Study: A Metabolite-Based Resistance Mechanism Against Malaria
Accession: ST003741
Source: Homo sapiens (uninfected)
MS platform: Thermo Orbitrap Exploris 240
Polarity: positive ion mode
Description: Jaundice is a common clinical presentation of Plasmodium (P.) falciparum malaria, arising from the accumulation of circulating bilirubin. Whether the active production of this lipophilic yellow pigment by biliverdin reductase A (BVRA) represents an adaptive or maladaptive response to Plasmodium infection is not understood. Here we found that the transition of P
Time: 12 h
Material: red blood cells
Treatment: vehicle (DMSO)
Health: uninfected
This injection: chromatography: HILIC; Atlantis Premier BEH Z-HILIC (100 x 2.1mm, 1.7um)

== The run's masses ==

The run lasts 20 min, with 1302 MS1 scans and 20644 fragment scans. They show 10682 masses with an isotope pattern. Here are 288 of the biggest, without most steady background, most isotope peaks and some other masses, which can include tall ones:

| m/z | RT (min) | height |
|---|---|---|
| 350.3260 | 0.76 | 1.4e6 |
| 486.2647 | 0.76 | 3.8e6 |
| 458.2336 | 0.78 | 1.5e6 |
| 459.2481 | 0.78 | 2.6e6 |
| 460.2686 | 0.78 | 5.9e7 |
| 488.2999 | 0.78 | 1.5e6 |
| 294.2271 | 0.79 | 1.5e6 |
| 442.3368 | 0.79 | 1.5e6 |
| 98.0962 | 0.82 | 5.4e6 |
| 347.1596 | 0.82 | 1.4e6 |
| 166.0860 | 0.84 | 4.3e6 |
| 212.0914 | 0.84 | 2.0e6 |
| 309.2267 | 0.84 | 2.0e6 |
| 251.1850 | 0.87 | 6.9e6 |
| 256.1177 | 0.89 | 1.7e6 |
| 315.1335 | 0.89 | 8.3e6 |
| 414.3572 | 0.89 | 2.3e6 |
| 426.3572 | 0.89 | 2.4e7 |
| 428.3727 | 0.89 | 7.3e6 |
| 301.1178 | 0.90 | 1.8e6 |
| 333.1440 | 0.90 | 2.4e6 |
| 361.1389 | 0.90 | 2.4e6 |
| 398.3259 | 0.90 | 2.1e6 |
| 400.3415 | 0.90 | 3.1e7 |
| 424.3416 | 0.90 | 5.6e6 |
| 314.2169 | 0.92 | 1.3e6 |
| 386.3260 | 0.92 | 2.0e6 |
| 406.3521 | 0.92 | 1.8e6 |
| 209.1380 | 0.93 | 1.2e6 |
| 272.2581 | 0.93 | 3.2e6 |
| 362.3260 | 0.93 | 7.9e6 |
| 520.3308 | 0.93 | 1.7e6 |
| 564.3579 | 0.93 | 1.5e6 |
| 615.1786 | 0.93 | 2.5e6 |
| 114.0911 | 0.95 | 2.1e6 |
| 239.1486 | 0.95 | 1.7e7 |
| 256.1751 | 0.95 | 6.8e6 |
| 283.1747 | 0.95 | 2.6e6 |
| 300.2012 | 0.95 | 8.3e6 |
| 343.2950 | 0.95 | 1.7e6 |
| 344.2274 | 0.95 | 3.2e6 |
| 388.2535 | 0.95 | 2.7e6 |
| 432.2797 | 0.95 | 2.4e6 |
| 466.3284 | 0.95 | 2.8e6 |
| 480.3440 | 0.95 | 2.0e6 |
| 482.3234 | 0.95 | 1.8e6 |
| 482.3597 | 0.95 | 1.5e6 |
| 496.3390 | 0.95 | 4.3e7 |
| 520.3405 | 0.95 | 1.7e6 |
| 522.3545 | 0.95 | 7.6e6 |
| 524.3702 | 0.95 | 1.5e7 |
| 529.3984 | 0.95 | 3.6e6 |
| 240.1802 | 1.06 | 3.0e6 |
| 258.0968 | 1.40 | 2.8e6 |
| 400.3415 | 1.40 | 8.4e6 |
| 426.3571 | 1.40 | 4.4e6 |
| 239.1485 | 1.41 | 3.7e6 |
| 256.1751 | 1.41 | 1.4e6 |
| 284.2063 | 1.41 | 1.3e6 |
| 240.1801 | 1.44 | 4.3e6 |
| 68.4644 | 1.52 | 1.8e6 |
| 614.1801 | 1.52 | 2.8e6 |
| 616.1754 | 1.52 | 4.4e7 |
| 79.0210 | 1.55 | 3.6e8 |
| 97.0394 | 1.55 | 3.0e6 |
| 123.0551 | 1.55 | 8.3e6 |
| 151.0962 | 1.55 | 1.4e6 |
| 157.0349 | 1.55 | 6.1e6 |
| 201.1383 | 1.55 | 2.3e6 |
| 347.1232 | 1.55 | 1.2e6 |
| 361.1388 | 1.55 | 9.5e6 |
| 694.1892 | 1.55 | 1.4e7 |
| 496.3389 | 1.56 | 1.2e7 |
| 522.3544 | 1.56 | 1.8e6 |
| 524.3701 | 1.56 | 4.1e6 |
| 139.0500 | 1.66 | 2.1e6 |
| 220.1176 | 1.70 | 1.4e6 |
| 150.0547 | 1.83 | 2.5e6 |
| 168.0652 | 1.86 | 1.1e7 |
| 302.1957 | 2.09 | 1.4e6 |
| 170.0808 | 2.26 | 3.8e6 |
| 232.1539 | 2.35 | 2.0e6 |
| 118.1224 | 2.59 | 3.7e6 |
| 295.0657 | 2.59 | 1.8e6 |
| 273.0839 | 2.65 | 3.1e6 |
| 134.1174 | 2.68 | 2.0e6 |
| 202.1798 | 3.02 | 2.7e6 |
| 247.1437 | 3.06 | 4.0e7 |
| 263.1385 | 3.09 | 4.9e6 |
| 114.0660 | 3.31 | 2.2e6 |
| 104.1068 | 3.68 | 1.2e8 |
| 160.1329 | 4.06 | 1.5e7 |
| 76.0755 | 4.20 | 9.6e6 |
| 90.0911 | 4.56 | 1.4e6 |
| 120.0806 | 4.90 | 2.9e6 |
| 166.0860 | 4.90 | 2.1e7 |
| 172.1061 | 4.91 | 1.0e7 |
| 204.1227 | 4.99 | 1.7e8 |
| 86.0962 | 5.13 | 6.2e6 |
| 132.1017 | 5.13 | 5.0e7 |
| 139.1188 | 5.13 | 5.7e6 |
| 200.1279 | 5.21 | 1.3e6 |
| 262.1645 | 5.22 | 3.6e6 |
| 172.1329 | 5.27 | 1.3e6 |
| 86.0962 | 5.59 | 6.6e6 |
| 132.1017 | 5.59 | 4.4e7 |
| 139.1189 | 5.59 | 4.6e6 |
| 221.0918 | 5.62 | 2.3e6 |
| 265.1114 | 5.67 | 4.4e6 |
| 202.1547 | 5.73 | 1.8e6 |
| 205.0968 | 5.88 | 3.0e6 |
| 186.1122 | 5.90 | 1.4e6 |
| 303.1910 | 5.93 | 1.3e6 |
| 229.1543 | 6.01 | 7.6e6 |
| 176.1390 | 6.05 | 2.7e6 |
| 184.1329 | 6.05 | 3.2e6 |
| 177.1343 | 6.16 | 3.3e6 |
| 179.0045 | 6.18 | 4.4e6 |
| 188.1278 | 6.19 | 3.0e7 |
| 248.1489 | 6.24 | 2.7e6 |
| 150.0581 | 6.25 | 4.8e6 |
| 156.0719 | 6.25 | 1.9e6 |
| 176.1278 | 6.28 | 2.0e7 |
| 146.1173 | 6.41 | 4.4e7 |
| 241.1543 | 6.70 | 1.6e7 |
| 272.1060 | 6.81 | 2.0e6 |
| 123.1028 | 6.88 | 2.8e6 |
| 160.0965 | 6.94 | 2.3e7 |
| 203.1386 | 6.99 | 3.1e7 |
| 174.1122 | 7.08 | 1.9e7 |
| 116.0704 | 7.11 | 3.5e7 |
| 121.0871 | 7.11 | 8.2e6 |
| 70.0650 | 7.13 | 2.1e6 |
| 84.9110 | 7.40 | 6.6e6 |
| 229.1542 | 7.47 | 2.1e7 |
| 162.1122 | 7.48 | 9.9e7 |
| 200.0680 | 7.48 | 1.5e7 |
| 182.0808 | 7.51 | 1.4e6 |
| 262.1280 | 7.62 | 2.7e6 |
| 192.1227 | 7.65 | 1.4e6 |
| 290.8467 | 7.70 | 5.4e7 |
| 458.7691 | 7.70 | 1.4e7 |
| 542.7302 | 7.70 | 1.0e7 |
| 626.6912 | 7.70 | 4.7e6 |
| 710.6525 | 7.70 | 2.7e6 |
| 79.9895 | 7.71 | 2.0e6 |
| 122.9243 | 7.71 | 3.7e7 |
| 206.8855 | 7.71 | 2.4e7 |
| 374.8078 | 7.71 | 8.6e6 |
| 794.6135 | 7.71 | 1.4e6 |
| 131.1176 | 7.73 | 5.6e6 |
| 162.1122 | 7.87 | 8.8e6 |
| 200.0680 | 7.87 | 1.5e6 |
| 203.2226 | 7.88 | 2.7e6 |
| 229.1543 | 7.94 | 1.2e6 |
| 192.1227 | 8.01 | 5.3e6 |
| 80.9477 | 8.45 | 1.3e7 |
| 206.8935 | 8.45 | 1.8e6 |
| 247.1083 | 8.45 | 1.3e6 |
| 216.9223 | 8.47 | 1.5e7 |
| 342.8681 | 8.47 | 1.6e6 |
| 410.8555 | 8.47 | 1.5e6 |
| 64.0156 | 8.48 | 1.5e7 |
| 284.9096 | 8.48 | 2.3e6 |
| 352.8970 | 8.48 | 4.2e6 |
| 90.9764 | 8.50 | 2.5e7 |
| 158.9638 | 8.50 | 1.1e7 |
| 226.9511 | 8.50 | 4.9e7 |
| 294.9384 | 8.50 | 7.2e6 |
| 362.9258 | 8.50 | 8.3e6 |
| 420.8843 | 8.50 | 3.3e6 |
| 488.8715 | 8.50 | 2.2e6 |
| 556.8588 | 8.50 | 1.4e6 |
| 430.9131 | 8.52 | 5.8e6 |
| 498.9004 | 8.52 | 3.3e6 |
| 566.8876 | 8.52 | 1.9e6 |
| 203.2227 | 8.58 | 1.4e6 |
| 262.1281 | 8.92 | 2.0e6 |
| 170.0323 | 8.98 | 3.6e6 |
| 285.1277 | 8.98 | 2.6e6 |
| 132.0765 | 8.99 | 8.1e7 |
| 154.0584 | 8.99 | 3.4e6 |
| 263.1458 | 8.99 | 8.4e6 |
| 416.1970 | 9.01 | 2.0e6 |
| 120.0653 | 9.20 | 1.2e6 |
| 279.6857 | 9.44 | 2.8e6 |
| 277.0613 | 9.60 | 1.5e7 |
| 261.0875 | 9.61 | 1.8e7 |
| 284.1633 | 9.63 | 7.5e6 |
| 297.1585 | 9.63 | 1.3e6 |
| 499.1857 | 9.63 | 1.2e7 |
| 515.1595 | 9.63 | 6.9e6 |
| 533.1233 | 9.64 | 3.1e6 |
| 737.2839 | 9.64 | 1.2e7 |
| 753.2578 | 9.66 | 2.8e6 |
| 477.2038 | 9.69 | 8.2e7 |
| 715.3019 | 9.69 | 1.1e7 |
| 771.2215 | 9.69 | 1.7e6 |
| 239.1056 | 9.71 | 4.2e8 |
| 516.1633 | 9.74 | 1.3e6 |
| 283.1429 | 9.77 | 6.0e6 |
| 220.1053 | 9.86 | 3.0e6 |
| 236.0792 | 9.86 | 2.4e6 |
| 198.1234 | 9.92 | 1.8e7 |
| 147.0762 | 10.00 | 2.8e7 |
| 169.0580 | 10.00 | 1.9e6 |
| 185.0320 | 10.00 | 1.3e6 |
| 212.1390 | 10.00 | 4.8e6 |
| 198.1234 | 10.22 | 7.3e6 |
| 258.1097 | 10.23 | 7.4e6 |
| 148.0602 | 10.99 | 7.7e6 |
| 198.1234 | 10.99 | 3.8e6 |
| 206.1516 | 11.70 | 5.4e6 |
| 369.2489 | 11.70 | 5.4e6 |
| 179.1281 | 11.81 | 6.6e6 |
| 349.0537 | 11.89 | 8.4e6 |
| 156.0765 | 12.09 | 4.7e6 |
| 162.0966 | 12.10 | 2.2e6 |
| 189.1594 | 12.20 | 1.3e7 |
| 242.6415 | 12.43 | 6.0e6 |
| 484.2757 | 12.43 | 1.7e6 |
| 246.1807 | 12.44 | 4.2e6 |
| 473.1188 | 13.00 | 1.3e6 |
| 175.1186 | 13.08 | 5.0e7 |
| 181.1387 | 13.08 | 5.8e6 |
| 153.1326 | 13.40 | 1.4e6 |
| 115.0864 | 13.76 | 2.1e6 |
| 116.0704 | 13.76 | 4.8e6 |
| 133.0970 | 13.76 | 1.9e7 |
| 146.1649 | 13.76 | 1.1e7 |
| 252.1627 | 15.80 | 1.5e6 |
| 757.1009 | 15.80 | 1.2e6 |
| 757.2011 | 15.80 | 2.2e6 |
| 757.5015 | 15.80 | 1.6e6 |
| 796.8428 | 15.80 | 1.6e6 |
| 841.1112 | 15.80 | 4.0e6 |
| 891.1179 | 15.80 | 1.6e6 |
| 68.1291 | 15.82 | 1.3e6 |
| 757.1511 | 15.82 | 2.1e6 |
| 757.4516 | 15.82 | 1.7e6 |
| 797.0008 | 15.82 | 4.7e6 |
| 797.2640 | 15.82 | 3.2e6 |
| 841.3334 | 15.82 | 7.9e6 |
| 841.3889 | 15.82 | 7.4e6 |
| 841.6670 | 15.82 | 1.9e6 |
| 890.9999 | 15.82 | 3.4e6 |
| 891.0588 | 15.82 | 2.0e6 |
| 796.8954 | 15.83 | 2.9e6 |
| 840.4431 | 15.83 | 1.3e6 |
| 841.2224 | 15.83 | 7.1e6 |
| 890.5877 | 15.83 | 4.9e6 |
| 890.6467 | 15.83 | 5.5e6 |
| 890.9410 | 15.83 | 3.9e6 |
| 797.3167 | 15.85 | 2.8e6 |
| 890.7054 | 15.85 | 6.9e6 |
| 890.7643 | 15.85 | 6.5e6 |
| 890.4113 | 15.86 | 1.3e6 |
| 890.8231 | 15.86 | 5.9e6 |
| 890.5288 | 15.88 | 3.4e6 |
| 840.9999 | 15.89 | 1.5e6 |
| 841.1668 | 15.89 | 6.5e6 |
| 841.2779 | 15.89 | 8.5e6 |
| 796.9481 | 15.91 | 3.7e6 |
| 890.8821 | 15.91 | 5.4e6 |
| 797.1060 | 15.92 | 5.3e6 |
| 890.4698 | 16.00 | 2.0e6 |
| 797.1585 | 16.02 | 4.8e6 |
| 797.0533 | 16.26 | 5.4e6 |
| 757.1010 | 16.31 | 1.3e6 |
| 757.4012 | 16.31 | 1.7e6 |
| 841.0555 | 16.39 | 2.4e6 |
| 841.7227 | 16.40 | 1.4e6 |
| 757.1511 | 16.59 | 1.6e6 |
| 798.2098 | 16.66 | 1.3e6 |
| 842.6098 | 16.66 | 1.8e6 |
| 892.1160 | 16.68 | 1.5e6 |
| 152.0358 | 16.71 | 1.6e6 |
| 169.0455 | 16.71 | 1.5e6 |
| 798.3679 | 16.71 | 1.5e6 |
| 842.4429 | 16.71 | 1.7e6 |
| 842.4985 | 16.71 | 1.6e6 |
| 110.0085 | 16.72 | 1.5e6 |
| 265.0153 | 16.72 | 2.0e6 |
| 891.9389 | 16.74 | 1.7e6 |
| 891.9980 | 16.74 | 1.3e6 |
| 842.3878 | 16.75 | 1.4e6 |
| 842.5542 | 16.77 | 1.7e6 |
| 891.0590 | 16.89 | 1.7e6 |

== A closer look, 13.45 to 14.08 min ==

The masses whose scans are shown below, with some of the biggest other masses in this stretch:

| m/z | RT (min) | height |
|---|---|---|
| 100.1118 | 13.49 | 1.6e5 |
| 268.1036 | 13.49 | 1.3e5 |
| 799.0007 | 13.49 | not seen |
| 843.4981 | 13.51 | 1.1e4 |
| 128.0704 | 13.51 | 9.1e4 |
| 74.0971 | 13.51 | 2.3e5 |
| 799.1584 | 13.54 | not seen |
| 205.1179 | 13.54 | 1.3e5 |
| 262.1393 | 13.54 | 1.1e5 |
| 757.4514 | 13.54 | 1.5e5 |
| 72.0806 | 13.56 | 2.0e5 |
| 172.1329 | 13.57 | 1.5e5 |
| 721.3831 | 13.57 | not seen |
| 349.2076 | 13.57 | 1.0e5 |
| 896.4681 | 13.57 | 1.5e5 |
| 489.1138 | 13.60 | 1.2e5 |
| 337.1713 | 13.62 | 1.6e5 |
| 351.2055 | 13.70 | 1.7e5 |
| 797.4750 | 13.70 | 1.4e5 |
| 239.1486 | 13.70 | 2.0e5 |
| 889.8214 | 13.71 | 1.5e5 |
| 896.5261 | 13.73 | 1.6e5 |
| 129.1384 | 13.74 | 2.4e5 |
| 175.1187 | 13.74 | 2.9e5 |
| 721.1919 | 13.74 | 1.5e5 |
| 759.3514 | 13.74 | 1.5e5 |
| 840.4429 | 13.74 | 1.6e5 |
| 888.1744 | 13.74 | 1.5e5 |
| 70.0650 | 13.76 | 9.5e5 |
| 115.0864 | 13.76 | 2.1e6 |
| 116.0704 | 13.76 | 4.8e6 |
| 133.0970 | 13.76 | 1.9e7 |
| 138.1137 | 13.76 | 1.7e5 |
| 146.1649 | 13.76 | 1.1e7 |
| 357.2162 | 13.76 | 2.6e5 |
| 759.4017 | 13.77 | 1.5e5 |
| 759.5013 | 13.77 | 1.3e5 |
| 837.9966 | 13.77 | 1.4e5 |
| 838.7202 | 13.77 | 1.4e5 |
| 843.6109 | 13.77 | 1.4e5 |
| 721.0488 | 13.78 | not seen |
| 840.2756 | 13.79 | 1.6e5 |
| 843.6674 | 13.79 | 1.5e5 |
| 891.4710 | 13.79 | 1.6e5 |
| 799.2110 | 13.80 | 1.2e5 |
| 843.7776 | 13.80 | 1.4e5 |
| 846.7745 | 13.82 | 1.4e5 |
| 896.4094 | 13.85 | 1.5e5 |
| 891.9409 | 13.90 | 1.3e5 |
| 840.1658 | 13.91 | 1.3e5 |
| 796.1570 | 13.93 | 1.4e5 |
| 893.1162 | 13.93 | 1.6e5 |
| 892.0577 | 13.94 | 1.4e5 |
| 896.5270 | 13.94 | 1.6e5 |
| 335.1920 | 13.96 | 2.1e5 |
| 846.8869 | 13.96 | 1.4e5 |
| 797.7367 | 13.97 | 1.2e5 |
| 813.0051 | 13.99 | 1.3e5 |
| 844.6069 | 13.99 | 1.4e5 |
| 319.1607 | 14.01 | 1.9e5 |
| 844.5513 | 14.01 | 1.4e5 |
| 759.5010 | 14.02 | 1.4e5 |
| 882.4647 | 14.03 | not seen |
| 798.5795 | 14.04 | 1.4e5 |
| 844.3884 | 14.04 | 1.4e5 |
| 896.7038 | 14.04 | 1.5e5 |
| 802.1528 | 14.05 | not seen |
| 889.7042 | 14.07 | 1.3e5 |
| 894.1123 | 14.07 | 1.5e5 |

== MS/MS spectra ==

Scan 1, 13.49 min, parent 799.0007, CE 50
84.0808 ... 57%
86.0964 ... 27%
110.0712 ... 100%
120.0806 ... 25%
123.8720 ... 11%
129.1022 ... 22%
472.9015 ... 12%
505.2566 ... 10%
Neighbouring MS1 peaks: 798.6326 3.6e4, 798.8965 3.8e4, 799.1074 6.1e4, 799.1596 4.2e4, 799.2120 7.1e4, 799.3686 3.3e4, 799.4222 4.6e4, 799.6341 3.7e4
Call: By mass alone: 129.1022 C6H13N2O+, 120.0806 C8H10N+, 110.0712 C5H8N3+, 86.0964 C5H12N+, 84.0808 C5H10N+.

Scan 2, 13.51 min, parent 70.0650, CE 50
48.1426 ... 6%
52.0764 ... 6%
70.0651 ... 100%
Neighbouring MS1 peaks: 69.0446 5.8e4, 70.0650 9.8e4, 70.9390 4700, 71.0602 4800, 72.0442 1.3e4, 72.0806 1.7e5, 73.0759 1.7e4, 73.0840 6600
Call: Ion formula C4H8N+; adduct and structure open. Possibly formed in the source.

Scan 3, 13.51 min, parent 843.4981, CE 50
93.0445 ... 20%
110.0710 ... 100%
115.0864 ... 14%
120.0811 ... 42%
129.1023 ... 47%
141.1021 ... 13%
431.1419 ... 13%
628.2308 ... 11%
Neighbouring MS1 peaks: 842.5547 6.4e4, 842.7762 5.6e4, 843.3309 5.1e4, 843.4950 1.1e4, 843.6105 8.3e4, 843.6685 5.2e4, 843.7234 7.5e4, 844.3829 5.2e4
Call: By mass alone: 141.1021 C7H13N2O+, 129.1023 C6H13N2O+, 120.0811 C8H10N+, 115.0864 C5H11N2O+, 110.0710 C5H8N3+, 93.0445 C5H5N2+. The spectrum may be mixed.

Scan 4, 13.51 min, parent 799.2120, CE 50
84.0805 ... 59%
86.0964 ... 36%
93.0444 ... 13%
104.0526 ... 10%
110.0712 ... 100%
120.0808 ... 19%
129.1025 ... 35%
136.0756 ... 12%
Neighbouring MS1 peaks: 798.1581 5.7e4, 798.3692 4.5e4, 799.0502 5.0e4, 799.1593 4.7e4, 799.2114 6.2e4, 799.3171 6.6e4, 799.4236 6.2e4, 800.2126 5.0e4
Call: By mass alone: 136.0756 C8H10NO+, 129.1025 C6H13N2O+, 120.0808 C8H10N+, 110.0712 C5H8N3+, 93.0444 C5H5N2+, 86.0964 C5H12N+, 84.0805 C5H10N+. The spectrum may be mixed.

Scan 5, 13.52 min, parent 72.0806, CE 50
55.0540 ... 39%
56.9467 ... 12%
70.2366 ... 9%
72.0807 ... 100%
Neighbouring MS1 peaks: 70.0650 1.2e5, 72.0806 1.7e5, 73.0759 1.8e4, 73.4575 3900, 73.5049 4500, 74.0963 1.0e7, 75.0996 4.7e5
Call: Ion formula C4H10N+; adduct and structure open. A better scan would help confirm this.
Peaks:
  55.0540 C4H7+ loss of NH3
  72.0807 C4H10N+ precursor

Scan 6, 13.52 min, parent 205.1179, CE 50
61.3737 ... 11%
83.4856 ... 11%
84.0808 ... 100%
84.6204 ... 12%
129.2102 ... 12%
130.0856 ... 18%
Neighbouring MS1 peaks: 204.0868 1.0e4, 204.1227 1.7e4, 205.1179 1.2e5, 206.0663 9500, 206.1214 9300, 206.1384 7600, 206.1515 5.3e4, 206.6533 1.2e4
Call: Ion C8H17N2O4+, likely [M+H]+ of C8H16N2O4; structure open. Class: Carboxylic acids and derivatives.
Possible structures for C8H16N2O4 [M+H]+ (probability):
  CML - carboxymethyl lysine, NC(CCCCNCC(=O)O)C(=O)O 0.28
  none of these 0.72
Peaks:
  84.0808 C5H10N+
  130.0856 C6H12NO2+ loss of C2H5NO2

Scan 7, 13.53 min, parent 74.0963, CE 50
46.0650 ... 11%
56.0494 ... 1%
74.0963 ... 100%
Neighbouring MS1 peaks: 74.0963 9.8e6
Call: Ion formula C4H12N+; adduct and structure open. Class: Organonitrogen compounds.
Peaks:
  46.0650 C2H8N+ loss of C2H4
  74.0963 C4H12N+ precursor

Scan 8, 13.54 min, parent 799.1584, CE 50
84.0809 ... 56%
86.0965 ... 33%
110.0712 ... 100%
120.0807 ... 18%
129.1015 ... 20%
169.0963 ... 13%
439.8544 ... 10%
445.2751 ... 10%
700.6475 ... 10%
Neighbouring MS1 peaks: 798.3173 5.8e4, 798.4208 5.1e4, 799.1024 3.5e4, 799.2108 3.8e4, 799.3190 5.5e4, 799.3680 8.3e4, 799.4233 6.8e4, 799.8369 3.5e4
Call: By mass alone: 120.0807 C8H10N+, 110.0712 C5H8N3+, 86.0965 C5H12N+, 84.0809 C5H10N+.

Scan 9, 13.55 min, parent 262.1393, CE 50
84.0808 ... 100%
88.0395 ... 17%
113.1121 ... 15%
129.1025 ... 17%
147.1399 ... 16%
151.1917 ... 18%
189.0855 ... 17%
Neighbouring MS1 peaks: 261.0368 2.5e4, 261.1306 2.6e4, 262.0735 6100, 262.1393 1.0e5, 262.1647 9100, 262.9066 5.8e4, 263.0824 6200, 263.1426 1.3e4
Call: Ion C10H20N3O5+, likely [M+H]+ of C10H19N3O5; structure open. Class: Carboxylic acids and derivatives.
Possible structures for C10H19N3O5 [M+H]+ (probability):
  Alpha-Aspartyl-lysine, NCCCCC(NC(=O)C(N)CC(=O)O)C(=O)O 0.13
  none of these 0.87
Peaks:
  84.0808 C5H10N+
  88.0395 C3H6NO2+
  129.1025 C6H13N2O+

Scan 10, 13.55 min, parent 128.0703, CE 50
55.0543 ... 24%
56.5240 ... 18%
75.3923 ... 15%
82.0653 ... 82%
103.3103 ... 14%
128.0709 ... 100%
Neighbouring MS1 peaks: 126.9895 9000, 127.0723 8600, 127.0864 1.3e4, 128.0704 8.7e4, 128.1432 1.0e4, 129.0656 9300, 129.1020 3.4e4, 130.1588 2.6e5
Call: Ion formula C6H10NO2+; adduct and structure open.
Possible structures (probability):
  O=C(O)C1=NCCCC1 as [M+H]+ 0.31
  Isoguvacine, O=C(O)C1=CCNCC1 as [M+H]+ 0.07
  O=C(O)C1CCC(O)CN1 as [M+H-H2O]+ 0.04
  4-Methylene-proline, C=C1CNC(C(=O)O)C1 as [M+H]+ 0.04
  none of these 0.54
Peaks:
  55.0543 C4H7+ loss of C2H3NO2
  82.0653 C5H8N+ loss of CH2O2
  128.0709 C6H10NO2+ precursor

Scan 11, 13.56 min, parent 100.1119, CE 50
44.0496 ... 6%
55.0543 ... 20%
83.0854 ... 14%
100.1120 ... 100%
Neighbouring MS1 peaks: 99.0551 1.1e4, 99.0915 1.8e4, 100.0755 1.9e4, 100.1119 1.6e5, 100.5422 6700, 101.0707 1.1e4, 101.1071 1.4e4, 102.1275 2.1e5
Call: Ion C6H14N+, likely [M+H]+ of C6H13N; structure open.
Possible structures for C6H13N [M+H]+ (probability):
  Cyclohexylamine, NC1CCCCC1 0.16
  CC1CCCCN1 0.07
  none of these 0.77
Peaks:
  44.0496 C2H6N+ loss of C4H8
  55.0543 C4H7+ loss of C2H7N
  83.0854 C6H11+ loss of NH3
  100.1120 C6H14N+ precursor

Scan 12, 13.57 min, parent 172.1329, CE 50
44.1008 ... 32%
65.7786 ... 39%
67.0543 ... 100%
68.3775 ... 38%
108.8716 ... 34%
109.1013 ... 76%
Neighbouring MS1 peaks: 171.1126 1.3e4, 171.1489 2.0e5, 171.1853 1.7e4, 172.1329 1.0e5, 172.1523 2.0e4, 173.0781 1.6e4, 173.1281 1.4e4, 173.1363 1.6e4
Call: Ion formula C9H18NO2+; adduct and structure open.
Peaks:
  67.0543 C5H7+
  109.1013 C8H13+ loss of CH5NO2

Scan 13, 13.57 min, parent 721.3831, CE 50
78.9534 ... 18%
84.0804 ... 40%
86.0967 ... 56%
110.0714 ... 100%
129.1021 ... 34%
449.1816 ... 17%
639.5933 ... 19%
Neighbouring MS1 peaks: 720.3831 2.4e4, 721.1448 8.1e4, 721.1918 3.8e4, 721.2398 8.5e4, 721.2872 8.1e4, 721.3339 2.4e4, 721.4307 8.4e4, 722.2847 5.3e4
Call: By mass alone: 129.1021 C6H13N2O+, 110.0714 C5H8N3+, 86.0967 C5H12N+, 84.0804 C5H10N+.

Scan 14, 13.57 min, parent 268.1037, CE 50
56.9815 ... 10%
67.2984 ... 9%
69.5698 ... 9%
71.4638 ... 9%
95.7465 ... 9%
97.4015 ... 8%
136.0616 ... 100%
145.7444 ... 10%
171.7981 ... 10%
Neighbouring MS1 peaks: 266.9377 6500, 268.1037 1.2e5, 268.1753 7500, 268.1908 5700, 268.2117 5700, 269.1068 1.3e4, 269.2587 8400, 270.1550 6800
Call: Ion formula C10H14N5O4+; adduct and structure open.
Possible structures for C10H13N5O4 [M+H]+ (probability):
  2-(hydroxymethyl)-5-(2-imino-1H-purin-9-yl)oxolane-3,4-diol, N=c1nc2c(c[nH]1)ncn2C1OC(CO)C(O)C1O 0.18
  2-(6-aminopurin-9-yl)oxane-3,4,5-triol, Nc1ncnc2c1ncn2C1OCC(O)C(O)C1O 0.05
  Adenosine, Nc1ncnc2c1ncn2C1OC(CO)C(O)C1O 0.05
  none of these 0.72
Peaks:
  136.0616 C5H6N5+

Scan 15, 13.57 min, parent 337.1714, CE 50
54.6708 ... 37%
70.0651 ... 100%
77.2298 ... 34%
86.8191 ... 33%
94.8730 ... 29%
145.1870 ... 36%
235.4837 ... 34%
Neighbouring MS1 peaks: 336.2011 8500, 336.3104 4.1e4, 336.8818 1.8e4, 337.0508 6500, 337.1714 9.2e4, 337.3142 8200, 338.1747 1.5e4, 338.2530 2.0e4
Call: Ion formula C12H25N4O7+; adduct and structure open. A better scan would help confirm this. Some main peaks are unassigned, so the spectrum may be mixed.

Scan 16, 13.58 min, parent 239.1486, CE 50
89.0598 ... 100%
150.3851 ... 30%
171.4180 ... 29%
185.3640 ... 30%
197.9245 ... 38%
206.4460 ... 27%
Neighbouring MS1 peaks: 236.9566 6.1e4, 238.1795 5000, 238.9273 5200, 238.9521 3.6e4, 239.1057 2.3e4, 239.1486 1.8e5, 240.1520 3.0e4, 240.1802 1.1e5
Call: Ion formula C10H23O6+; adduct and structure open. A better scan would help confirm this.

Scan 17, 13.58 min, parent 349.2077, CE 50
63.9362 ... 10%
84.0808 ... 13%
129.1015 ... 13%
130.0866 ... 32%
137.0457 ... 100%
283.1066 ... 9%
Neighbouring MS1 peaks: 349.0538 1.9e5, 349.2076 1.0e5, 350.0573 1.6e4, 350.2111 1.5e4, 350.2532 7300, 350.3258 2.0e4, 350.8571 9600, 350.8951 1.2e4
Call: Ion C14H29N4O6+, likely [M+H]+ of C14H28N4O6; structure open. The spectrum may be mixed.
Possible structures for C14H28N4O6 [M+H]+ (probability):
  Thr-Thr-Lys, CC(O)C(N)C(=O)NC(C(=O)NC(CCCCN)C(=O)O)C(C)O 0.43
  none of these 0.57
Peaks:
  84.0808 C5H10N+
  129.1015 C6H13N2O+
  130.0866 C6H12NO2+
  137.0457 C5H5N4O+

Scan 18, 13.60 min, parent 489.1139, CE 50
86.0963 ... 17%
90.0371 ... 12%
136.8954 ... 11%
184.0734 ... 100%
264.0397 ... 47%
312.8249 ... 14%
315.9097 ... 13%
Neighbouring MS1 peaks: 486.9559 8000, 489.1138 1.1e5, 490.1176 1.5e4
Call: Ion formula C14H27N4O11P2+; adduct and structure open. Class: Pyrimidine nucleotides.
Peaks:
  86.0963 C5H12N+
  184.0734 C5H15NO4P+

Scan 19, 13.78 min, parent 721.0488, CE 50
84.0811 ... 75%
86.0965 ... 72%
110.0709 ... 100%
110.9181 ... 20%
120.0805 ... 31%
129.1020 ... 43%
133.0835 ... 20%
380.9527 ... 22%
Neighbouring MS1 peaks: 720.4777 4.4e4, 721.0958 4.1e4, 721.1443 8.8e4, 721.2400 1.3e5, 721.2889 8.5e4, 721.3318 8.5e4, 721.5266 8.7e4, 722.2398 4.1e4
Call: By mass alone: 129.1020 C6H13N2O+, 120.0805 C8H10N+, 110.0709 C5H8N3+, 86.0965 C5H12N+, 84.0811 C5H10N+.

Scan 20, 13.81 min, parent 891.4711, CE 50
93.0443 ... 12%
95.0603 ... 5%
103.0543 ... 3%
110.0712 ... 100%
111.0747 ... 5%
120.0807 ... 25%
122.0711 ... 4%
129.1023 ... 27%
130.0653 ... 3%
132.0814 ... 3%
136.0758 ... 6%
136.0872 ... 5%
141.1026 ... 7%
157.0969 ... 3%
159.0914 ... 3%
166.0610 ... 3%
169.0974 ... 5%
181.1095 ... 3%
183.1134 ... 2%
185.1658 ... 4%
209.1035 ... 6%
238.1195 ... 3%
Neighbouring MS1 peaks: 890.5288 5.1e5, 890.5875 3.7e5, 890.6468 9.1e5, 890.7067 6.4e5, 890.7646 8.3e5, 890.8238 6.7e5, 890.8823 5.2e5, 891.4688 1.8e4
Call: By mass alone: 141.1026 C7H13N2O+, 136.0758 C8H10NO+, 129.1023 C6H13N2O+, 120.0807 C8H10N+, 110.0712 C5H8N3+, 93.0443 C5H5N2+. The spectrum may be mixed.

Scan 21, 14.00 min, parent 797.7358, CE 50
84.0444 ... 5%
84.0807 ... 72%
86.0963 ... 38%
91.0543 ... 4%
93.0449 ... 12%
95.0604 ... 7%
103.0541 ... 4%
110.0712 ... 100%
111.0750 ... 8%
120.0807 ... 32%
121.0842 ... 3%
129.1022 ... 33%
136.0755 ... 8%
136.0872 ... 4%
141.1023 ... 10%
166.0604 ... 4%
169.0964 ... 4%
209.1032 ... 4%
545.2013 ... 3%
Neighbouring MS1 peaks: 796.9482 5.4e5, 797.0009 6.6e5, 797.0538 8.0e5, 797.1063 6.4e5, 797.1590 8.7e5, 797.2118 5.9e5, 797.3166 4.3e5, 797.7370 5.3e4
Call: By mass alone: 141.1023 C7H13N2O+, 136.0755 C8H10NO+, 129.1022 C6H13N2O+, 120.0807 C8H10N+, 110.0712 C5H8N3+, 95.0604 C5H7N2+, 93.0449 C5H5N2+, 86.0963 C5H12N+, 84.0807 C5H10N+, 84.0444 C4H6NO+. The spectrum may be mixed.

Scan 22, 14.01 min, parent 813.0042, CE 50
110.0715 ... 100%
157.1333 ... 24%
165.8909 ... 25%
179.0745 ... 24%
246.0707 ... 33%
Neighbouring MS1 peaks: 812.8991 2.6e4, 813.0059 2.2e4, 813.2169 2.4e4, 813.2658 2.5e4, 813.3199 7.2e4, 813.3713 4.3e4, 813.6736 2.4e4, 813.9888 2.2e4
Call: By mass alone: 157.1333 C8H17N2O+, 110.0715 C5H8N3+. The spectrum may be mixed.

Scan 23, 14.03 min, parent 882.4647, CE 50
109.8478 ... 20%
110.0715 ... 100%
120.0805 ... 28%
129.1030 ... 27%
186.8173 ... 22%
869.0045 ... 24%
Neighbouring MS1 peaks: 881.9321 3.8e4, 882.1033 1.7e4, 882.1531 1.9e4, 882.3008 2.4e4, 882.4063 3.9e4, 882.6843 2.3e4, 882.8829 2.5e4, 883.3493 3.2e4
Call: By mass alone: 120.0805 C8H10N+, 110.0715 C5H8N3+.

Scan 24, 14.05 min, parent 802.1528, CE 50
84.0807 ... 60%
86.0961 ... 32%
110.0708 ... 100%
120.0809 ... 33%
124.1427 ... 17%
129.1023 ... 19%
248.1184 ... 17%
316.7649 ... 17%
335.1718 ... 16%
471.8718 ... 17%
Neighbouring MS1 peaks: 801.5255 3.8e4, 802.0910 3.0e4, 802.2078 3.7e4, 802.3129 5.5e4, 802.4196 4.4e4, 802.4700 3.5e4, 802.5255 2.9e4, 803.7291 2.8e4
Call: By mass alone: 129.1023 C6H13N2O+, 120.0809 C8H10N+, 110.0708 C5H8N3+, 86.0961 C5H12N+, 84.0807 C5H10N+.

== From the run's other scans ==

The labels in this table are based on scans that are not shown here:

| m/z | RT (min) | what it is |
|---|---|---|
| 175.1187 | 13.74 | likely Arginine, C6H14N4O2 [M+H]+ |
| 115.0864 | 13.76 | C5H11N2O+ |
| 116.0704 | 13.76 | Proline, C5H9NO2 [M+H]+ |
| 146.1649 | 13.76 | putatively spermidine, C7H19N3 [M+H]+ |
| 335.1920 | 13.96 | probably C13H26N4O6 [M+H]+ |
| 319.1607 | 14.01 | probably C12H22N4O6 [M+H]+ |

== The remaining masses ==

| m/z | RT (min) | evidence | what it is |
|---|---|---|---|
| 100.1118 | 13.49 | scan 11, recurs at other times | probably C6H13N [M+H]+ (perhaps background, or a peak's tail) |
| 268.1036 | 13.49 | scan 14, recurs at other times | C10H14N5O4+ (perhaps background, or a peak's tail) |
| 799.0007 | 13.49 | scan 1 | unlabelled |
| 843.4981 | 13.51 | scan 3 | unlabelled |
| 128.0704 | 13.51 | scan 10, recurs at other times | C6H10NO2+ (perhaps background, or a peak's tail) |
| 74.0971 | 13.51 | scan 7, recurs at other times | C4H12N+ (perhaps background, or a peak's tail) |
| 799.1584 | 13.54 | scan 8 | unlabelled |
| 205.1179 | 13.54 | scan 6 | probably C8H16N2O4 [M+H]+ |
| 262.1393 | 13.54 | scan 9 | probably C10H19N3O5 [M+H]+ |
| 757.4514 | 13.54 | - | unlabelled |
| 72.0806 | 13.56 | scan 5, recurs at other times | probably C4H10N+ (perhaps background, or a peak's tail) |
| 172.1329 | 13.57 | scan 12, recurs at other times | C9H18NO2+ (perhaps background, or a peak's tail) |
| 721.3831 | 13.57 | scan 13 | unlabelled |
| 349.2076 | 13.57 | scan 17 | probably C14H28N4O6 [M+H]+ (the spectrum may be mixed) |
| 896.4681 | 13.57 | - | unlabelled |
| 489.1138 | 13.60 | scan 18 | C14H27N4O11P2+ |
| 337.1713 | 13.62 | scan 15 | probably C12H25N4O7+ (the spectrum may be mixed) |
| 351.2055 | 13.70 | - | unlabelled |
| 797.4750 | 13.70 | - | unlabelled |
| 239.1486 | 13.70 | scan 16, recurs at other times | probably C10H23O6+ (perhaps background, or a peak's tail) |
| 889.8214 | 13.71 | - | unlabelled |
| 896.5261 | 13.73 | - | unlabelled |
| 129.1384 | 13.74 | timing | probably [M+H-NH3]+ of the molecule that gives 146.1649 (putatively spermidine) |
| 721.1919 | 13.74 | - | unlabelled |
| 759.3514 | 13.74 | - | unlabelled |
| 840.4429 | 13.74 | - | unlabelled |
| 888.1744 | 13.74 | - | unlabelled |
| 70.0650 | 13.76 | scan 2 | probably C4H8N+ |
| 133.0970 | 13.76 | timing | probably [M+NH4]+ of the molecule that gives 116.0704 (Proline) |
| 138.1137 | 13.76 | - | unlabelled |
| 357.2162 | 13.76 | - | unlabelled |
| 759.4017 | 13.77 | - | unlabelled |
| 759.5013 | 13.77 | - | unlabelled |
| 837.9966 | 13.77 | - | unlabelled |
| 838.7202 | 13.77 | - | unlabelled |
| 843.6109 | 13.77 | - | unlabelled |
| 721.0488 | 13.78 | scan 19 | unlabelled |
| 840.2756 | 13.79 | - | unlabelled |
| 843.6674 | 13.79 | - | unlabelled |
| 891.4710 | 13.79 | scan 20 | unlabelled |
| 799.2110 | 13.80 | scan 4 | unlabelled |
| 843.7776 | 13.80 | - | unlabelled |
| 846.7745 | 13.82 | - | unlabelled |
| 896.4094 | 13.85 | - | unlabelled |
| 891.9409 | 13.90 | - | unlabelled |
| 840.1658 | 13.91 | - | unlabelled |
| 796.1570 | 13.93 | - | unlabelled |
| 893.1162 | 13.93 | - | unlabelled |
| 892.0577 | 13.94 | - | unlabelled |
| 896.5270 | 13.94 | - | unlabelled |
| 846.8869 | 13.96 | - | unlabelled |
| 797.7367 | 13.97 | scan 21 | unlabelled |
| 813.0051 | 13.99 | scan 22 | unlabelled |
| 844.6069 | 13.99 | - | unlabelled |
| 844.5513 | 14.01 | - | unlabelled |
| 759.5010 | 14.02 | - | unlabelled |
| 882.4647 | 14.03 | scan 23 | unlabelled |
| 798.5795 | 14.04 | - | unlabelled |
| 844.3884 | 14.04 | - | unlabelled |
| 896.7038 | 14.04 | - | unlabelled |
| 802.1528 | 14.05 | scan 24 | unlabelled |
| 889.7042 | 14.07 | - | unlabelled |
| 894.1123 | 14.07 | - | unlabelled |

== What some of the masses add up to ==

- At 13.76 min, 2 masses probably come from one molecule, putatively spermidine (C7H19N3): 146.1649 [M+H]+ and 129.1384 [M+H-NH3]+.
- At 13.76 min, 2 masses probably come from one molecule, Proline (C5H9NO2): 116.0704 [M+H]+ and 133.0970 [M+NH4]+.